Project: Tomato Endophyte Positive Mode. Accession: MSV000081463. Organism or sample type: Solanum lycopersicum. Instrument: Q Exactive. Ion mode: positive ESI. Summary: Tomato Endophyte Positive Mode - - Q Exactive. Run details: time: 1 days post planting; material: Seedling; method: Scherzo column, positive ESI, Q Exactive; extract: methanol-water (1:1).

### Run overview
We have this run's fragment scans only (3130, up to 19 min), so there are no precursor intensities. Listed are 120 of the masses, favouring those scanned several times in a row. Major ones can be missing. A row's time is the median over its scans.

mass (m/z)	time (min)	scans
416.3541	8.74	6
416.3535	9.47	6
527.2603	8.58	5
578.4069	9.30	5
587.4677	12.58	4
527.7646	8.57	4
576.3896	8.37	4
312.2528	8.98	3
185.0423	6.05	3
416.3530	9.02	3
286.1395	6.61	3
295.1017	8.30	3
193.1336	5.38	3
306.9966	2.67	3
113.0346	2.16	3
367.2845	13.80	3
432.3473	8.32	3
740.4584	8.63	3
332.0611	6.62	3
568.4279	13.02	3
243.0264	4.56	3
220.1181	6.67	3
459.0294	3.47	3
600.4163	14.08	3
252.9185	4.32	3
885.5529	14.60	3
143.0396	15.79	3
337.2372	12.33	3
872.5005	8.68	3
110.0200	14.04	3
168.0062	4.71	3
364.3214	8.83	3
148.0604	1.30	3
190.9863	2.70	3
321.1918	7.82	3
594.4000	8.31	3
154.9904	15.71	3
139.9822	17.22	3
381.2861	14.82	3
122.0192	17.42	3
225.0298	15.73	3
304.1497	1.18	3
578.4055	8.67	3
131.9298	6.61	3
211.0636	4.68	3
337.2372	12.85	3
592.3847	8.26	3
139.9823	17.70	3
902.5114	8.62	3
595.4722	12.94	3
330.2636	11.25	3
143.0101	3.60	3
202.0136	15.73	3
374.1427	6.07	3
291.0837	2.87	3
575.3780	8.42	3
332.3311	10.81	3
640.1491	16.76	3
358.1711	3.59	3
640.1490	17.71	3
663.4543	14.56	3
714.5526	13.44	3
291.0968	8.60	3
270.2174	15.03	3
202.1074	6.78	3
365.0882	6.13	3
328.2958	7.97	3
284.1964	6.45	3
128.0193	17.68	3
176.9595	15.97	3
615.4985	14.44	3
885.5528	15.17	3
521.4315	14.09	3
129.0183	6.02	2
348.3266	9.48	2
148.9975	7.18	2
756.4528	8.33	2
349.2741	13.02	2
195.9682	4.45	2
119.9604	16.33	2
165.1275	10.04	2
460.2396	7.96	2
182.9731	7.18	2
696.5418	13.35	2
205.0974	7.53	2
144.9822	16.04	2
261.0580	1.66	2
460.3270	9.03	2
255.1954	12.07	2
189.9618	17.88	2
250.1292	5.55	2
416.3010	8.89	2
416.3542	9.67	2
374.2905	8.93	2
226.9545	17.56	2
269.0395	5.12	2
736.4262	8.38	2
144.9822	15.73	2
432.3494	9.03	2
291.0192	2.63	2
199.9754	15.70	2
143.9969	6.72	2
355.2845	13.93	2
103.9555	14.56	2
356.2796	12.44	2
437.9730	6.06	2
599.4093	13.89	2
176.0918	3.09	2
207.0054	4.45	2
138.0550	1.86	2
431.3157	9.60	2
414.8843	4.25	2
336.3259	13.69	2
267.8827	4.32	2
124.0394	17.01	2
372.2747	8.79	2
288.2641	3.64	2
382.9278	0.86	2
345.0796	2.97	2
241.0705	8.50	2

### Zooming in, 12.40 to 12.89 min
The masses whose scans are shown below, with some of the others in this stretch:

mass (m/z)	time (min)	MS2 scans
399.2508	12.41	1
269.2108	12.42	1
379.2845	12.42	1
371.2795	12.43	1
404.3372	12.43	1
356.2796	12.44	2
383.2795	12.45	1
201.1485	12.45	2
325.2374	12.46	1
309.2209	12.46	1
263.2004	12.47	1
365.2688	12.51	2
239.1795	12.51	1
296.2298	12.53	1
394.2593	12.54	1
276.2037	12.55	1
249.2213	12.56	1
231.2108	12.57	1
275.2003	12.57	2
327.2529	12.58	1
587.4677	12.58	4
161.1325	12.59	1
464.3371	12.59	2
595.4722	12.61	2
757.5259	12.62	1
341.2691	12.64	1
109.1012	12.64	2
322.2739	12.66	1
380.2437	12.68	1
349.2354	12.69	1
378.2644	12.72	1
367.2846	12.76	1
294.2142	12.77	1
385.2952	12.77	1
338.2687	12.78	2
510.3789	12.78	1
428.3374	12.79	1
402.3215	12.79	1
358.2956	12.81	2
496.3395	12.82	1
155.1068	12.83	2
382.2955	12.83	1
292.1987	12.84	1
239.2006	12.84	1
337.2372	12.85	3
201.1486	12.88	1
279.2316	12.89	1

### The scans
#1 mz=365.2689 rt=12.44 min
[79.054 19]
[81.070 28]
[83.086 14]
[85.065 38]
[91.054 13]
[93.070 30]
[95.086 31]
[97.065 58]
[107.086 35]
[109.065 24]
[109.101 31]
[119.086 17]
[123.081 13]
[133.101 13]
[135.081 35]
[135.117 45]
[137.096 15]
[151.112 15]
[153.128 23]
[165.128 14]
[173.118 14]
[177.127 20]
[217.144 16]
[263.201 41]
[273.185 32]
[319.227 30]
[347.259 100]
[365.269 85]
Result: Ion formula C22H37O4+; adduct and structure open. Estimated probability 0.99.
Peak assignments:
  365.269 C22H37O4+ precursor
  347.259 C22H35O3+ (loss of H2O)
  319.227 C20H31O3+ (loss of C2H6O)
  263.201 C17H27O2+
  217.144 C11H21O4+
  177.127 C12H17O+
  173.118 C9H17O3+
  165.128 C11H17O+
  153.128 C10H17O+
  151.112 C10H15O+
  137.096 C9H13O+
  135.117 C10H15+
  135.081 C9H11O+
  133.101 C10H13+
  123.081 C8H11O+
  119.086 C9H11+
  109.101 C8H13+
  109.065 C7H9O+
  107.086 C8H11+
  97.065 C6H9O+
  95.086 C7H11+
  93.070 C7H9+
  91.054 C7H7+
  85.065 C5H9O+
  83.086 C6H11+
  81.070 C6H9+
  79.054 C6H7+

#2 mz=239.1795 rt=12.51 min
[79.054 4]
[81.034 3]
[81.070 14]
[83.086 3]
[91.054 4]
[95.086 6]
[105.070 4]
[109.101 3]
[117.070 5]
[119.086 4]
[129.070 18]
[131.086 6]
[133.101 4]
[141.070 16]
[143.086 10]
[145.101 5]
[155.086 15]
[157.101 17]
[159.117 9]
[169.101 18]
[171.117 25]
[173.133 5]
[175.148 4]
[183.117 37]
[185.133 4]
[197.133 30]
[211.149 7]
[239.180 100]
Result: Ion formula C18H23+; adduct and structure open. Estimated probability 0.98.
Peak assignments:
  239.180 C18H23+ precursor
  211.149 C16H19+ (loss of C2H4)
  197.133 C15H17+ (loss of C3H6)
  185.133 C14H17+ (loss of C4H6)
  183.117 C14H15+ (loss of C4H8)
  175.148 C13H19+ (loss of C5H4)
  173.133 C13H17+ (loss of C5H6)
  171.117 C13H15+ (loss of C5H8)
  169.101 C13H13+ (loss of C5H10)
  159.117 C12H15+ (loss of C6H8)
  157.101 C12H13+ (loss of C6H10)
  155.086 C12H11+ (loss of C6H12)
  145.101 C11H13+ (loss of C7H10)
  143.086 C11H11+ (loss of C7H12)
  141.070 C11H9+ (loss of C7H14)
  133.101 C10H13+
  131.086 C10H11+
  129.070 C10H9+
  119.086 C9H11+
  117.070 C9H9+
  109.101 C8H13+
  105.070 C8H9+
  95.086 C7H11+
  91.054 C7H7+
  83.086 C6H11+
  81.070 C6H9+
  79.054 C6H7+

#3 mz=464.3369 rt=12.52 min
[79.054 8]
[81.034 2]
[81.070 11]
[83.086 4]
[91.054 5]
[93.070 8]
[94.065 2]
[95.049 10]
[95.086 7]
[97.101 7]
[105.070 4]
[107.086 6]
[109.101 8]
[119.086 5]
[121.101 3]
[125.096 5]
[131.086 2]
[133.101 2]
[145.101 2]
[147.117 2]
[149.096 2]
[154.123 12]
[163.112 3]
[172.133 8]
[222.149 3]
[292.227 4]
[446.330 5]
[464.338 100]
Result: Tentative composition C27H46NO5+. Estimated probability 0.74.
Peak assignments:
  464.338 C27H46NO5+ precursor
  292.227 C18H30NO2+
  222.149 C13H20NO2+
  172.133 C9H18NO2+
  163.112 C11H15O+
  154.123 C9H16NO+
  149.096 C10H13O+
  147.117 C11H15+
  145.101 C11H13+
  133.101 C10H13+
  131.086 C10H11+
  125.096 C8H13O+
  121.101 C9H13+
  119.086 C9H11+
  109.101 C8H13+
  107.086 C8H11+
  105.070 C8H9+
  97.101 C7H13+
  95.086 C7H11+
  95.049 C6H7O+
  94.065 C6H8N+
  93.070 C7H9+
  91.054 C7H7+
  83.086 C6H11+
  81.070 C6H9+
  81.034 C5H5O+
  79.054 C6H7+

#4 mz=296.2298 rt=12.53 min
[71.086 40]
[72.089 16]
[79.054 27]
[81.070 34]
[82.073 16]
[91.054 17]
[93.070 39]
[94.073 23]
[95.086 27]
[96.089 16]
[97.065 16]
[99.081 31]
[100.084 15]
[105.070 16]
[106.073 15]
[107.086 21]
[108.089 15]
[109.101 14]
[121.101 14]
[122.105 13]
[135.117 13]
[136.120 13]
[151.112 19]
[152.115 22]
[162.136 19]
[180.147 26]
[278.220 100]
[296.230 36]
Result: Ion formula C18H31O3+; adduct and structure open. Estimated probability 0.98. Likely class: Fatty Acyls. What was isolated is the M+1 isotope of that ion.

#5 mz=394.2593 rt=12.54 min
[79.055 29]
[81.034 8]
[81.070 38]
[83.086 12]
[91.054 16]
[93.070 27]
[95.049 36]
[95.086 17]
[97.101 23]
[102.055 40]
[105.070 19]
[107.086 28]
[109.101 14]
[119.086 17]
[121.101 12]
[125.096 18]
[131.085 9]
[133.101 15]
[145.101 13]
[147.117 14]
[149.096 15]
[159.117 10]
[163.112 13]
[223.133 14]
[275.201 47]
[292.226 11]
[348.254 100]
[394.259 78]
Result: C22H36NO5+; most likely C22H35NO5 as [M+H]+. No structure assigned. Estimated probability 0.70.
Peak assignments:
  394.259 C22H36NO5+ precursor
  348.254 C21H34NO3+ (loss of CH2O2)
  292.226 C18H30NO2+
  275.201 C18H27O2+
  223.133 C13H19O3+
  163.112 C11H15O+
  159.117 C12H15+
  149.096 C10H13O+
  147.117 C11H15+
  145.101 C11H13+
  133.101 C10H13+
  131.085 C10H11+
  125.096 C8H13O+
  121.101 C9H13+
  119.086 C9H11+
  109.101 C8H13+
  107.086 C8H11+
  105.070 C8H9+
  102.055 C4H8NO2+
  97.101 C7H13+
  95.086 C7H11+
  95.049 C6H7O+
  93.070 C7H9+
  91.054 C7H7+
  83.086 C6H11+
  81.070 C6H9+
  81.034 C5H5O+
  79.055 C6H7+

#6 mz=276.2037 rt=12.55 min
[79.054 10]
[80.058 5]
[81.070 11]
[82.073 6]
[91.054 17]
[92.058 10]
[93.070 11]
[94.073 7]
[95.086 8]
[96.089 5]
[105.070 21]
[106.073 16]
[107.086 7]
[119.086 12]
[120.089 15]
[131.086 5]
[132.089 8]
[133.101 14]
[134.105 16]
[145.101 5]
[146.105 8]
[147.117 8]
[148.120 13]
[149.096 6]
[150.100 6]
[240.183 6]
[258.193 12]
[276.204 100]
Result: Tentative composition C18H27O2+. What was isolated is the M+1 isotope of that ion.

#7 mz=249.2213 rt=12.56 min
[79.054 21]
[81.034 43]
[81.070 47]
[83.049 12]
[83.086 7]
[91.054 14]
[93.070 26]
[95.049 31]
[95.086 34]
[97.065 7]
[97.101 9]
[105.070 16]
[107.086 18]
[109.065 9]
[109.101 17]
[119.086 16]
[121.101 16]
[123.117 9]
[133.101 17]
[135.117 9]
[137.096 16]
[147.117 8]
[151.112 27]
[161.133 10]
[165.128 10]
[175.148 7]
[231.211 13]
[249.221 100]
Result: Ion formula C17H29O+; adduct and structure open. Estimated probability 0.98.
Peak assignments:
  249.221 C17H29O+ precursor
  231.211 C17H27+ (loss of H2O)
  175.148 C13H19+ (loss of C4H10O)
  165.128 C11H17O+ (loss of C6H12)
  161.133 C12H17+ (loss of C5H12O)
  151.112 C10H15O+ (loss of C7H14)
  147.117 C11H15+
  137.096 C9H13O+
  135.117 C10H15+
  133.101 C10H13+
  123.117 C9H15+
  121.101 C9H13+
  119.086 C9H11+
  109.101 C8H13+
  109.065 C7H9O+
  107.086 C8H11+
  105.070 C8H9+
  97.101 C7H13+
  97.065 C6H9O+
  95.086 C7H11+
  95.049 C6H7O+
  93.070 C7H9+
  91.054 C7H7+
  83.086 C6H11+
  83.049 C5H7O+
  81.070 C6H9+
  81.034 C5H5O+
  79.054 C6H7+

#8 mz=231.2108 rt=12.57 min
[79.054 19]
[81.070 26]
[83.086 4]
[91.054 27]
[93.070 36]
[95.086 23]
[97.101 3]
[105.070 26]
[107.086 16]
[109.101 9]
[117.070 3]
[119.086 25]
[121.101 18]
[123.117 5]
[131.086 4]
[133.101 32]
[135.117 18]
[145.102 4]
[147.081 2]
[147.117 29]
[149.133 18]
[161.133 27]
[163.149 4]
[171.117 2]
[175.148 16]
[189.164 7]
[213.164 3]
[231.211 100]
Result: Ion formula C17H27+; adduct and structure open. Estimated probability 1.00.
Peak assignments:
  231.211 C17H27+ precursor
  189.164 C14H21+ (loss of C3H6)
  175.148 C13H19+ (loss of C4H8)
  163.149 C12H19+ (loss of C5H8)
  161.133 C12H17+ (loss of C5H10)
  149.133 C11H17+ (loss of C6H10)
  147.117 C11H15+ (loss of C6H12)
  145.102 C11H13+ (loss of C6H14)
  135.117 C10H15+ (loss of C7H12)
  133.101 C10H13+ (loss of C7H14)
  131.086 C10H11+
  123.117 C9H15+
  121.101 C9H13+
  119.086 C9H11+
  117.070 C9H9+
  109.101 C8H13+
  107.086 C8H11+
  105.070 C8H9+
  97.101 C7H13+
  95.086 C7H11+
  93.070 C7H9+
  91.054 C7H7+
  83.086 C6H11+
  81.070 C6H9+
  79.054 C6H7+

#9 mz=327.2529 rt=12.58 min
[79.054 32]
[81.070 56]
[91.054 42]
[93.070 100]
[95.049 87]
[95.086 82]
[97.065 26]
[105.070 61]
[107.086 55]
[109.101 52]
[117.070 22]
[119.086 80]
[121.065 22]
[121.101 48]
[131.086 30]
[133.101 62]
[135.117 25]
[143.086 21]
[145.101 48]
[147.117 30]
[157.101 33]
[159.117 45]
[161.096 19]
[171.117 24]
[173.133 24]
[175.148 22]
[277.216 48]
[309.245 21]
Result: C19H35O4+; most likely C19H34O4 as [M+H]+. No structure assigned. Estimated probability 0.96.
Peak assignments:
  277.216 C18H29O2+
  175.148 C13H19+
  173.133 C13H17+
  171.117 C13H15+
  161.096 C11H13O+
  159.117 C12H15+
  157.101 C12H13+
  147.117 C11H15+
  145.101 C11H13+
  143.086 C11H11+
  135.117 C10H15+
  133.101 C10H13+
  131.086 C10H11+
  121.101 C9H13+
  121.065 C8H9O+
  119.086 C9H11+
  117.070 C9H9+
  109.101 C8H13+
  107.086 C8H11+
  105.070 C8H9+
  97.065 C6H9O+
  95.086 C7H11+
  95.049 C6H7O+
  93.070 C7H9+
  91.054 C7H7+
  81.070 C6H9+
  79.054 C6H7+

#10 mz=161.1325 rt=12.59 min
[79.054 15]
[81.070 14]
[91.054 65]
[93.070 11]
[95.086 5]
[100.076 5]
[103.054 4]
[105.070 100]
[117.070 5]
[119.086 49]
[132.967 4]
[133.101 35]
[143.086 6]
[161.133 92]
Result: Ion formula C12H17+; adduct and structure open. Estimated probability 0.99.
Peak assignments:
  161.133 C12H17+ precursor
  133.101 C10H13+ (loss of C2H4)
  119.086 C9H11+ (loss of C3H6)
  117.070 C9H9+ (loss of C3H8)
  105.070 C8H9+ (loss of C4H8)
  95.086 C7H11+ (loss of C5H6)
  93.070 C7H9+ (loss of C5H8)
  91.054 C7H7+ (loss of C5H10)
  81.070 C6H9+ (loss of C6H8)
  79.054 C6H7+ (loss of C6H10)

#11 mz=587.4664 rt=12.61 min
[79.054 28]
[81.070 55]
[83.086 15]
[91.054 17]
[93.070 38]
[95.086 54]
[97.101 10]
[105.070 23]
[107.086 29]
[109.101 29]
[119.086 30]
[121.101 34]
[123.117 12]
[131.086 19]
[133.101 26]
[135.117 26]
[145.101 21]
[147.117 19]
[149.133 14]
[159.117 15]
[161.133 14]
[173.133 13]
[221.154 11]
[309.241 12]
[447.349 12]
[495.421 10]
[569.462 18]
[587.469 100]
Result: C37H63O5+; most likely C37H62O5 as [M+H]+. No structure assigned. Estimated probability 0.88. Likely class: Glycerolipids.
Peak assignments:
  587.469 C37H63O5+ precursor
  495.421 C34H55O2+ (loss of C3H8O3)
  447.349 C28H47O4+
  309.241 C19H33O3+
  221.154 C14H21O2+
  173.133 C13H17+
  161.133 C12H17+
  159.117 C12H15+
  149.133 C11H17+
  147.117 C11H15+
  145.101 C11H13+
  135.117 C10H15+
  133.101 C10H13+
  131.086 C10H11+
  123.117 C9H15+
  121.101 C9H13+
  119.086 C9H11+
  109.101 C8H13+
  107.086 C8H11+
  105.070 C8H9+
  97.101 C7H13+
  95.086 C7H11+
  93.070 C7H9+
  91.054 C7H7+
  83.086 C6H11+
  81.070 C6H9+
  79.054 C6H7+

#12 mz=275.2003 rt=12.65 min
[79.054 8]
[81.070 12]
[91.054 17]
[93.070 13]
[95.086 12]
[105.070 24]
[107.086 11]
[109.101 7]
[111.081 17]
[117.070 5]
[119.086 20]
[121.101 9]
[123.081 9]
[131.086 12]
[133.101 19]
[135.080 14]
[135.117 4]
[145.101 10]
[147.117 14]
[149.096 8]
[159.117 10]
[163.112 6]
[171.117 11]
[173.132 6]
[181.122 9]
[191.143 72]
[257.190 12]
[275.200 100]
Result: Ion formula C18H27O2+; adduct and structure open. Estimated probability 1.00. Likely class: Fatty Acyls. Possibly formed in the source.
Peak assignments:
  275.200 C18H27O2+ precursor
  257.190 C18H25O+ (loss of H2O)
  191.143 C13H19O+ (loss of C5H8O)
  181.122 C11H17O2+ (loss of C7H10)
  173.132 C13H17+
  171.117 C13H15+
  163.112 C11H15O+
  159.117 C12H15+
  149.096 C10H13O+
  147.117 C11H15+
  145.101 C11H13+
  135.117 C10H15+
  135.080 C9H11O+
  133.101 C10H13+
  131.086 C10H11+
  123.081 C8H11O+
  121.101 C9H13+
  119.086 C9H11+
  117.070 C9H9+
  111.081 C7H11O+
  109.101 C8H13+
  107.086 C8H11+
  105.070 C8H9+
  95.086 C7H11+
  93.070 C7H9+
  91.054 C7H7+
  81.070 C6H9+
  79.054 C6H7+

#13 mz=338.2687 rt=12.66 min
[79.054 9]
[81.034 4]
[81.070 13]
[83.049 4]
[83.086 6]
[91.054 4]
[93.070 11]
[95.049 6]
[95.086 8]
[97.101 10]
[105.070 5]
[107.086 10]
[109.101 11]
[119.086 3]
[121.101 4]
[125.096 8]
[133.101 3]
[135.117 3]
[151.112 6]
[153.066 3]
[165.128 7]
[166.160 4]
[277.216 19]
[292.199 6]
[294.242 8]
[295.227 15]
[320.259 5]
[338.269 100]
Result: Ion formula C20H36NO3+; adduct and structure open. Estimated probability 1.00.
Peak assignments:
  338.269 C20H36NO3+ precursor
  320.259 C20H34NO2+ (loss of H2O)
  295.227 C18H31O3+ (loss of C2H5N)
  294.242 C18H32NO2+ (loss of C2H4O)
  277.216 C18H29O2+ (loss of C2H7NO)
  166.160 C11H20N+
  165.128 C11H17O+
  151.112 C10H15O+
  135.117 C10H15+
  133.101 C10H13+
  125.096 C8H13O+
  121.101 C9H13+
  119.086 C9H11+
  109.101 C8H13+
  107.086 C8H11+
  105.070 C8H9+
  97.101 C7H13+
  95.086 C7H11+
  95.049 C6H7O+
  93.070 C7H9+
  91.054 C7H7+
  83.086 C6H11+
  83.049 C5H7O+
  81.070 C6H9+
  81.034 C5H5O+
  79.054 C6H7+

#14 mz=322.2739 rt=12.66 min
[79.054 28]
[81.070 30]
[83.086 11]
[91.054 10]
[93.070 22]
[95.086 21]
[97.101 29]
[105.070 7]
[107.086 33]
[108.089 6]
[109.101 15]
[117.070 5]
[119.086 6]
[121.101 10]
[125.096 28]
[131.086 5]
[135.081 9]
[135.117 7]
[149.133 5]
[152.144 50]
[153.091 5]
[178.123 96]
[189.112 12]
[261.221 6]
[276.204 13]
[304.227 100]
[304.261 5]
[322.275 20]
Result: Ion formula C20H36NO2+; adduct and structure open. Estimated probability 0.99.
Peak assignments:
  322.275 C20H36NO2+ precursor
  261.221 C18H29O+ (loss of C2H7NO)
  178.123 C11H16NO+
  153.091 C9H13O2+
  152.144 C10H18N+
  149.133 C11H17+
  135.117 C10H15+
  135.081 C9H11O+
  131.086 C10H11+
  125.096 C8H13O+
  121.101 C9H13+
  119.086 C9H11+
  117.070 C9H9+
  109.101 C8H13+
  107.086 C8H11+
  105.070 C8H9+
  97.101 C7H13+
  95.086 C7H11+
  93.070 C7H9+
  91.054 C7H7+
  83.086 C6H11+
  81.070 C6H9+
  79.054 C6H7+

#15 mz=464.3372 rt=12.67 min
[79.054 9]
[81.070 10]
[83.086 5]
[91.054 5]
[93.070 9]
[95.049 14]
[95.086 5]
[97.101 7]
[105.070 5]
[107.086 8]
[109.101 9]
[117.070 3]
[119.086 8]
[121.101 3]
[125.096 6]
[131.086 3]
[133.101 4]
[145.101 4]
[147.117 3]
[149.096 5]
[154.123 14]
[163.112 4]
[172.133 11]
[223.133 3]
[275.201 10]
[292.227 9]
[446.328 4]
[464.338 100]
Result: Tentative composition C27H46NO5+. Estimated probability 0.74.
Peak assignments:
  464.338 C27H46NO5+ precursor
  446.328 C27H44NO4+ (loss of H2O)
  292.227 C18H30NO2+
  275.201 C18H27O2+
  223.133 C13H19O3+
  172.133 C9H18NO2+
  163.112 C11H15O+
  154.123 C9H16NO+
  149.096 C10H13O+
  147.117 C11H15+
  145.101 C11H13+
  133.101 C10H13+
  131.086 C10H11+
  125.096 C8H13O+
  121.101 C9H13+
  119.086 C9H11+
  117.070 C9H9+
  109.101 C8H13+
  107.086 C8H11+
  105.070 C8H9+
  97.101 C7H13+
  95.086 C7H11+
  95.049 C6H7O+
  93.070 C7H9+
  91.054 C7H7+
  83.086 C6H11+
  81.070 C6H9+
  79.054 C6H7+

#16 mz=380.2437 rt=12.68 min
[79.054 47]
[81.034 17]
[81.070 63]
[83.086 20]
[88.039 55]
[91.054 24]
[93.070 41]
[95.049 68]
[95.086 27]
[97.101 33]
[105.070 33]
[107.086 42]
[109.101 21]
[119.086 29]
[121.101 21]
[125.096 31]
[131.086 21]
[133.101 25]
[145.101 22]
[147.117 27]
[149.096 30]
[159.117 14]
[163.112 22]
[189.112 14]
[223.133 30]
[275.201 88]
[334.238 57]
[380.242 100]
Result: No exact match. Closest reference: FA 18:2;O3 ([M+H-2H2O]+ 293.2111), shifted by +87.0320 (+C3H5NO2). Ion formula C21H34NO5+. The scaffold is a hypothesis.
Peak assignments:
  380.242 C21H34NO5+ precursor
  334.238 C20H32NO3+ (loss of CH2O2)
  275.201 C18H27O2+
  189.112 C9H17O4+
  163.112 C11H15O+
  159.117 C12H15+
  149.096 C10H13O+
  147.117 C11H15+
  145.101 C11H13+
  133.101 C10H13+
  131.086 C10H11+
  125.096 C8H13O+
  121.101 C9H13+
  119.086 C9H11+
  109.101 C8H13+
  107.086 C8H11+
  105.070 C8H9+
  97.101 C7H13+
  95.086 C7H11+
  95.049 C6H7O+
  93.070 C7H9+
  91.054 C7H7+
  83.086 C6H11+
  81.070 C6H9+
  79.054 C6H7+

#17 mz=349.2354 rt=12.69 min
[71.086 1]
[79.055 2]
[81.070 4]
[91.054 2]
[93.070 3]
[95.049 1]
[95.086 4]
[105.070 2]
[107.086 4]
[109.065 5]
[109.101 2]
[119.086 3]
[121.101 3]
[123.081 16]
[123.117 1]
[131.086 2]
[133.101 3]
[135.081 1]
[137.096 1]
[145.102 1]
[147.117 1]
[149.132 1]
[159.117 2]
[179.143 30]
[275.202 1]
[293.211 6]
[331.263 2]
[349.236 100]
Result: Tentative composition C19H34NaO4+. Estimated probability 0.52.
Peak assignments:
  349.236 C19H34NaO4+ precursor
  293.211 C18H29O3+
  275.202 C18H27O2+
  179.143 C12H19O+
  159.117 C12H15+
  149.132 C11H17+
  147.117 C11H15+
  137.096 C9H13O+
  135.081 C9H11O+
  133.101 C10H13+
  131.086 C10H11+
  123.081 C8H11O+
  121.101 C9H13+
  119.086 C9H11+
  109.101 C8H13+
  109.065 C7H9O+
  107.086 C8H11+
  105.070 C8H9+
  95.086 C7H11+
  95.049 C6H7O+
  93.070 C7H9+
  91.054 C7H7+
  81.070 C6H9+
  79.055 C6H7+
  71.086 C5H11+

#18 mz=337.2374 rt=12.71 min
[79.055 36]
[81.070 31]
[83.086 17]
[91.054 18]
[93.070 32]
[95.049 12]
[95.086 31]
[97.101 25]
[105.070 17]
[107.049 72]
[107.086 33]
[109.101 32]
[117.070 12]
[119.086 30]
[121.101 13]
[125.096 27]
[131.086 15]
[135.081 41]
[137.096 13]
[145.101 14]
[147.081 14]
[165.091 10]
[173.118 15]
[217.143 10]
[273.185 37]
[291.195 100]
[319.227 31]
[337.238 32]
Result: A weak lead: FA 18:4;O2 ethyl ester, C20H32O4, [M+H]+. Estimated probability 0.65.
Peak assignments:
  337.238 C20H33O4+ precursor
  319.227 C20H31O3+ (loss of H2O)
  291.195 C18H27O3+ (loss of C2H6O)
  273.185 C18H25O2+
  217.143 C11H21O4+
  173.118 C9H17O3+
  165.091 C10H13O2+
  147.081 C10H11O+
  145.101 C11H13+
  137.096 C9H13O+
  135.081 C9H11O+
  131.086 C10H11+
  125.096 C8H13O+
  121.101 C9H13+
  119.086 C9H11+
  117.070 C9H9+
  109.101 C8H13+
  107.086 C8H11+
  107.049 C7H7O+
  105.070 C8H9+
  97.101 C7H13+
  95.086 C7H11+
  95.049 C6H7O+
  93.070 C7H9+
  91.054 C7H7+
  83.086 C6H11+
  81.070 C6H9+
  79.055 C6H7+

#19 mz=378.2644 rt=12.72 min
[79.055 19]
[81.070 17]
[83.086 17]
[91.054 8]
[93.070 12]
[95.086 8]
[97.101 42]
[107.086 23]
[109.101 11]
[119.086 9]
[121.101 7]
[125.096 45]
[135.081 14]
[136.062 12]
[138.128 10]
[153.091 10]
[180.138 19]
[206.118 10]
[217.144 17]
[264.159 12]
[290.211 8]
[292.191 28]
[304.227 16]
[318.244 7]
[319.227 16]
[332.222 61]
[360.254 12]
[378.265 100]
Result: Ion formula C22H36NO4+; adduct and structure open. Estimated probability 0.99.
Peak assignments:
  378.265 C22H36NO4+ precursor
  360.254 C22H34NO3+ (loss of H2O)
  332.222 C20H30NO3+ (loss of C2H6O)
  319.227 C20H31O3+ (loss of C2H5NO)
  318.244 C20H32NO2+ (loss of C2H4O2)
  304.227 C19H30NO2+ (loss of C3H6O2)
  292.191 C17H26NO3+ (loss of C5H10O)
  290.211 C18H28NO2+ (loss of C4H8O2)
  264.159 C15H22NO3+
  217.144 C11H21O4+
  206.118 C12H16NO2+
  180.138 C11H18NO+
  153.091 C9H13O2+
  138.128 C9H16N+
  135.081 C9H11O+
  125.096 C8H13O+
  121.101 C9H13+
  119.086 C9H11+
  109.101 C8H13+
  107.086 C8H11+
  97.101 C7H13+
  95.086 C7H11+
  93.070 C7H9+
  91.054 C7H7+
  83.086 C6H11+
  81.070 C6H9+
  79.055 C6H7+

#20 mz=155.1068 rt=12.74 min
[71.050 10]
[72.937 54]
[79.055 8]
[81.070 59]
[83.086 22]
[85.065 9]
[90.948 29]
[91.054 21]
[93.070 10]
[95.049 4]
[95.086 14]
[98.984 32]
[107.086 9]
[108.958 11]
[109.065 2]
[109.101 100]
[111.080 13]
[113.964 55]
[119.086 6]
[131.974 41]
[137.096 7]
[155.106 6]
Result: C9H15O2+; most likely C9H14O2 as [M+H]+. No structure assigned. Estimated probability 0.92.
Peak assignments:
  155.106 C9H15O2+ precursor
  137.096 C9H13O+ (loss of H2O)
  119.086 C9H11+ (loss of 2 H2O)
  111.080 C7H11O+ (loss of C2H4O)
  109.101 C8H13+ (loss of CH2O2)
  107.086 C8H11+ (loss of CH4O2)
  95.086 C7H11+ (loss of C2H4O2)
  95.049 C6H7O+ (loss of C3H8O)
  93.070 C7H9+ (loss of C2H6O2)
  91.054 C7H7+
  85.065 C5H9O+ (loss of C4H6O)
  83.086 C6H11+ (loss of C3H4O2)
  81.070 C6H9+ (loss of C3H6O2)
  79.055 C6H7+ (loss of C3H8O2)
  71.050 C4H7O+ (loss of C5H8O)
Chance of each structure for C9H14O2 [M+H]+:
  0.06 3-ethyl-2-ethylidenepentanedial, CC=C(C=O)C(CC)CC=O
  0.03 5,5-dimethyl-3-methylideneoxepan-2-one, C=C1CC(C)(C)CCOC1=O
  0.03 3-methylidene-4-propan-2-yloxan-2-one, C=C1C(=O)OCCC1C(C)C
  0.88 none of these

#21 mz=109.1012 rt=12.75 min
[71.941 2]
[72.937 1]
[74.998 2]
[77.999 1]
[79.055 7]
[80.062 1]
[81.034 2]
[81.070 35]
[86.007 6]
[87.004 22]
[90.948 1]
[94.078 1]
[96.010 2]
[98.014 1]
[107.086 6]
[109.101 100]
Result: Ion formula C8H13+; adduct and structure open. Estimated probability 1.00.
Peak assignments:
  109.101 C8H13+ precursor
  81.070 C6H9+ (loss of C2H4)
  79.055 C6H7+ (loss of C2H6)

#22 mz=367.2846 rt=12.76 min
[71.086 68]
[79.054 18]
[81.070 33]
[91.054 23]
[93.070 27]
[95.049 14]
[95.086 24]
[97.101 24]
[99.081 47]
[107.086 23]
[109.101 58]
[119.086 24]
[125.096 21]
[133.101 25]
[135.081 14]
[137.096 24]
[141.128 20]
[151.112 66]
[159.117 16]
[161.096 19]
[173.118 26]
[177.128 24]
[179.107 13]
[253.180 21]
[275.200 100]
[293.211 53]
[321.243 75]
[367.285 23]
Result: Tentative composition C22H39O4+. Estimated probability 0.50.
Peak assignments:
  367.285 C22H39O4+ precursor
  321.243 C20H33O3+ (loss of C2H6O)
  293.211 C18H29O3+ (loss of C4H10O)
  253.180 C15H25O3+
  179.107 C11H15O2+
  177.128 C12H17O+
  173.118 C9H17O3+
  161.096 C11H13O+
  159.117 C12H15+
  151.112 C10H15O+
  141.128 C9H17O+
  137.096 C9H13O+
  135.081 C9H11O+
  133.101 C10H13+
  125.096 C8H13O+
  119.086 C9H11+
  109.101 C8H13+
  107.086 C8H11+
  99.081 C6H11O+
  97.101 C7H13+
  95.086 C7H11+
  95.049 C6H7O+
  93.070 C7H9+
  91.054 C7H7+
  81.070 C6H9+
  79.054 C6H7+
  71.086 C5H11+

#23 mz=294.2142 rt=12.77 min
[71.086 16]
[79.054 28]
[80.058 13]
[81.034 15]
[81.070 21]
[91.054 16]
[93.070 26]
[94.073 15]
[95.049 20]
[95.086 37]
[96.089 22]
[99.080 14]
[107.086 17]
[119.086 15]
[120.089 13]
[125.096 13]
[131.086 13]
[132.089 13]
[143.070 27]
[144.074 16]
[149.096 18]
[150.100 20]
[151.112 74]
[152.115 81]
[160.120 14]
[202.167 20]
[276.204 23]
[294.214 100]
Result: Ion formula C18H29O3+; adduct and structure open. What was isolated is the M+1 isotope of that ion. Estimated probability 0.98.

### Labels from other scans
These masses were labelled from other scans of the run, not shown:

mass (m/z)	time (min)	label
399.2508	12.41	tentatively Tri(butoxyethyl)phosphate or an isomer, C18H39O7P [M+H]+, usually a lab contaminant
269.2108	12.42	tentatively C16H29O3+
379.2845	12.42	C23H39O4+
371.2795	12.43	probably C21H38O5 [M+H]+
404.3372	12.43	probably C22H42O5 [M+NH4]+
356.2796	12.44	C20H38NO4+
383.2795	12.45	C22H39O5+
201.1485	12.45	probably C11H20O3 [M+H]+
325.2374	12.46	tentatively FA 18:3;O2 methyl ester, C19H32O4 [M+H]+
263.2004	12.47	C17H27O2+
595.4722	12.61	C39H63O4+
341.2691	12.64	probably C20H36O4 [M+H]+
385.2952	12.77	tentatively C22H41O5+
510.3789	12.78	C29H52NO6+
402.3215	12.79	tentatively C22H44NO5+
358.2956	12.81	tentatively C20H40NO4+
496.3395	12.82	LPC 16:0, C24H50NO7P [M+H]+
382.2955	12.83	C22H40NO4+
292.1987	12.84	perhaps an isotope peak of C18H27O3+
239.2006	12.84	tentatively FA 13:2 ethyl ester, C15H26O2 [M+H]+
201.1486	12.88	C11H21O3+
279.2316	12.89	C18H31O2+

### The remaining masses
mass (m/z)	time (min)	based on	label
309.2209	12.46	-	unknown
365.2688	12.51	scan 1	C22H37O4+
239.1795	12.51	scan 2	C18H23+
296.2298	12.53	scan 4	perhaps an isotope peak of C18H31O3+
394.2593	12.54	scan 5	probably C22H35NO5 [M+H]+
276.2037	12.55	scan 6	perhaps an isotope peak of C18H27O2+
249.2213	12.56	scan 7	C17H29O+
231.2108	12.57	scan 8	C17H27+
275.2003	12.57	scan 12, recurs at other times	C18H27O2+ (perhaps background, or a peak's tail)
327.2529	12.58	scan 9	probably C19H34O4 [M+H]+
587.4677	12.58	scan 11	probably C37H62O5 [M+H]+
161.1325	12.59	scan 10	C12H17+
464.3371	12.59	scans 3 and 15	tentatively C27H46NO5+
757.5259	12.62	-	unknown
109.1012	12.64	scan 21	C8H13+
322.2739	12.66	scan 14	C20H36NO2+
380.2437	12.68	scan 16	C21H34NO5+
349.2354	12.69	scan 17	tentatively C19H34NaO4+
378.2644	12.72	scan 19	C22H36NO4+
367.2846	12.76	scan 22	tentatively C22H39O4+
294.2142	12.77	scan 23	perhaps an isotope peak of C18H29O3+
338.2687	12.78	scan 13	C20H36NO3+
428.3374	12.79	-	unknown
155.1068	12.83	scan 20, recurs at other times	probably C9H14O2 [M+H]+ (perhaps background, or a peak's tail)
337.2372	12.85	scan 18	tentatively FA 18:4;O2 ethyl ester, C20H32O4 [M+H]+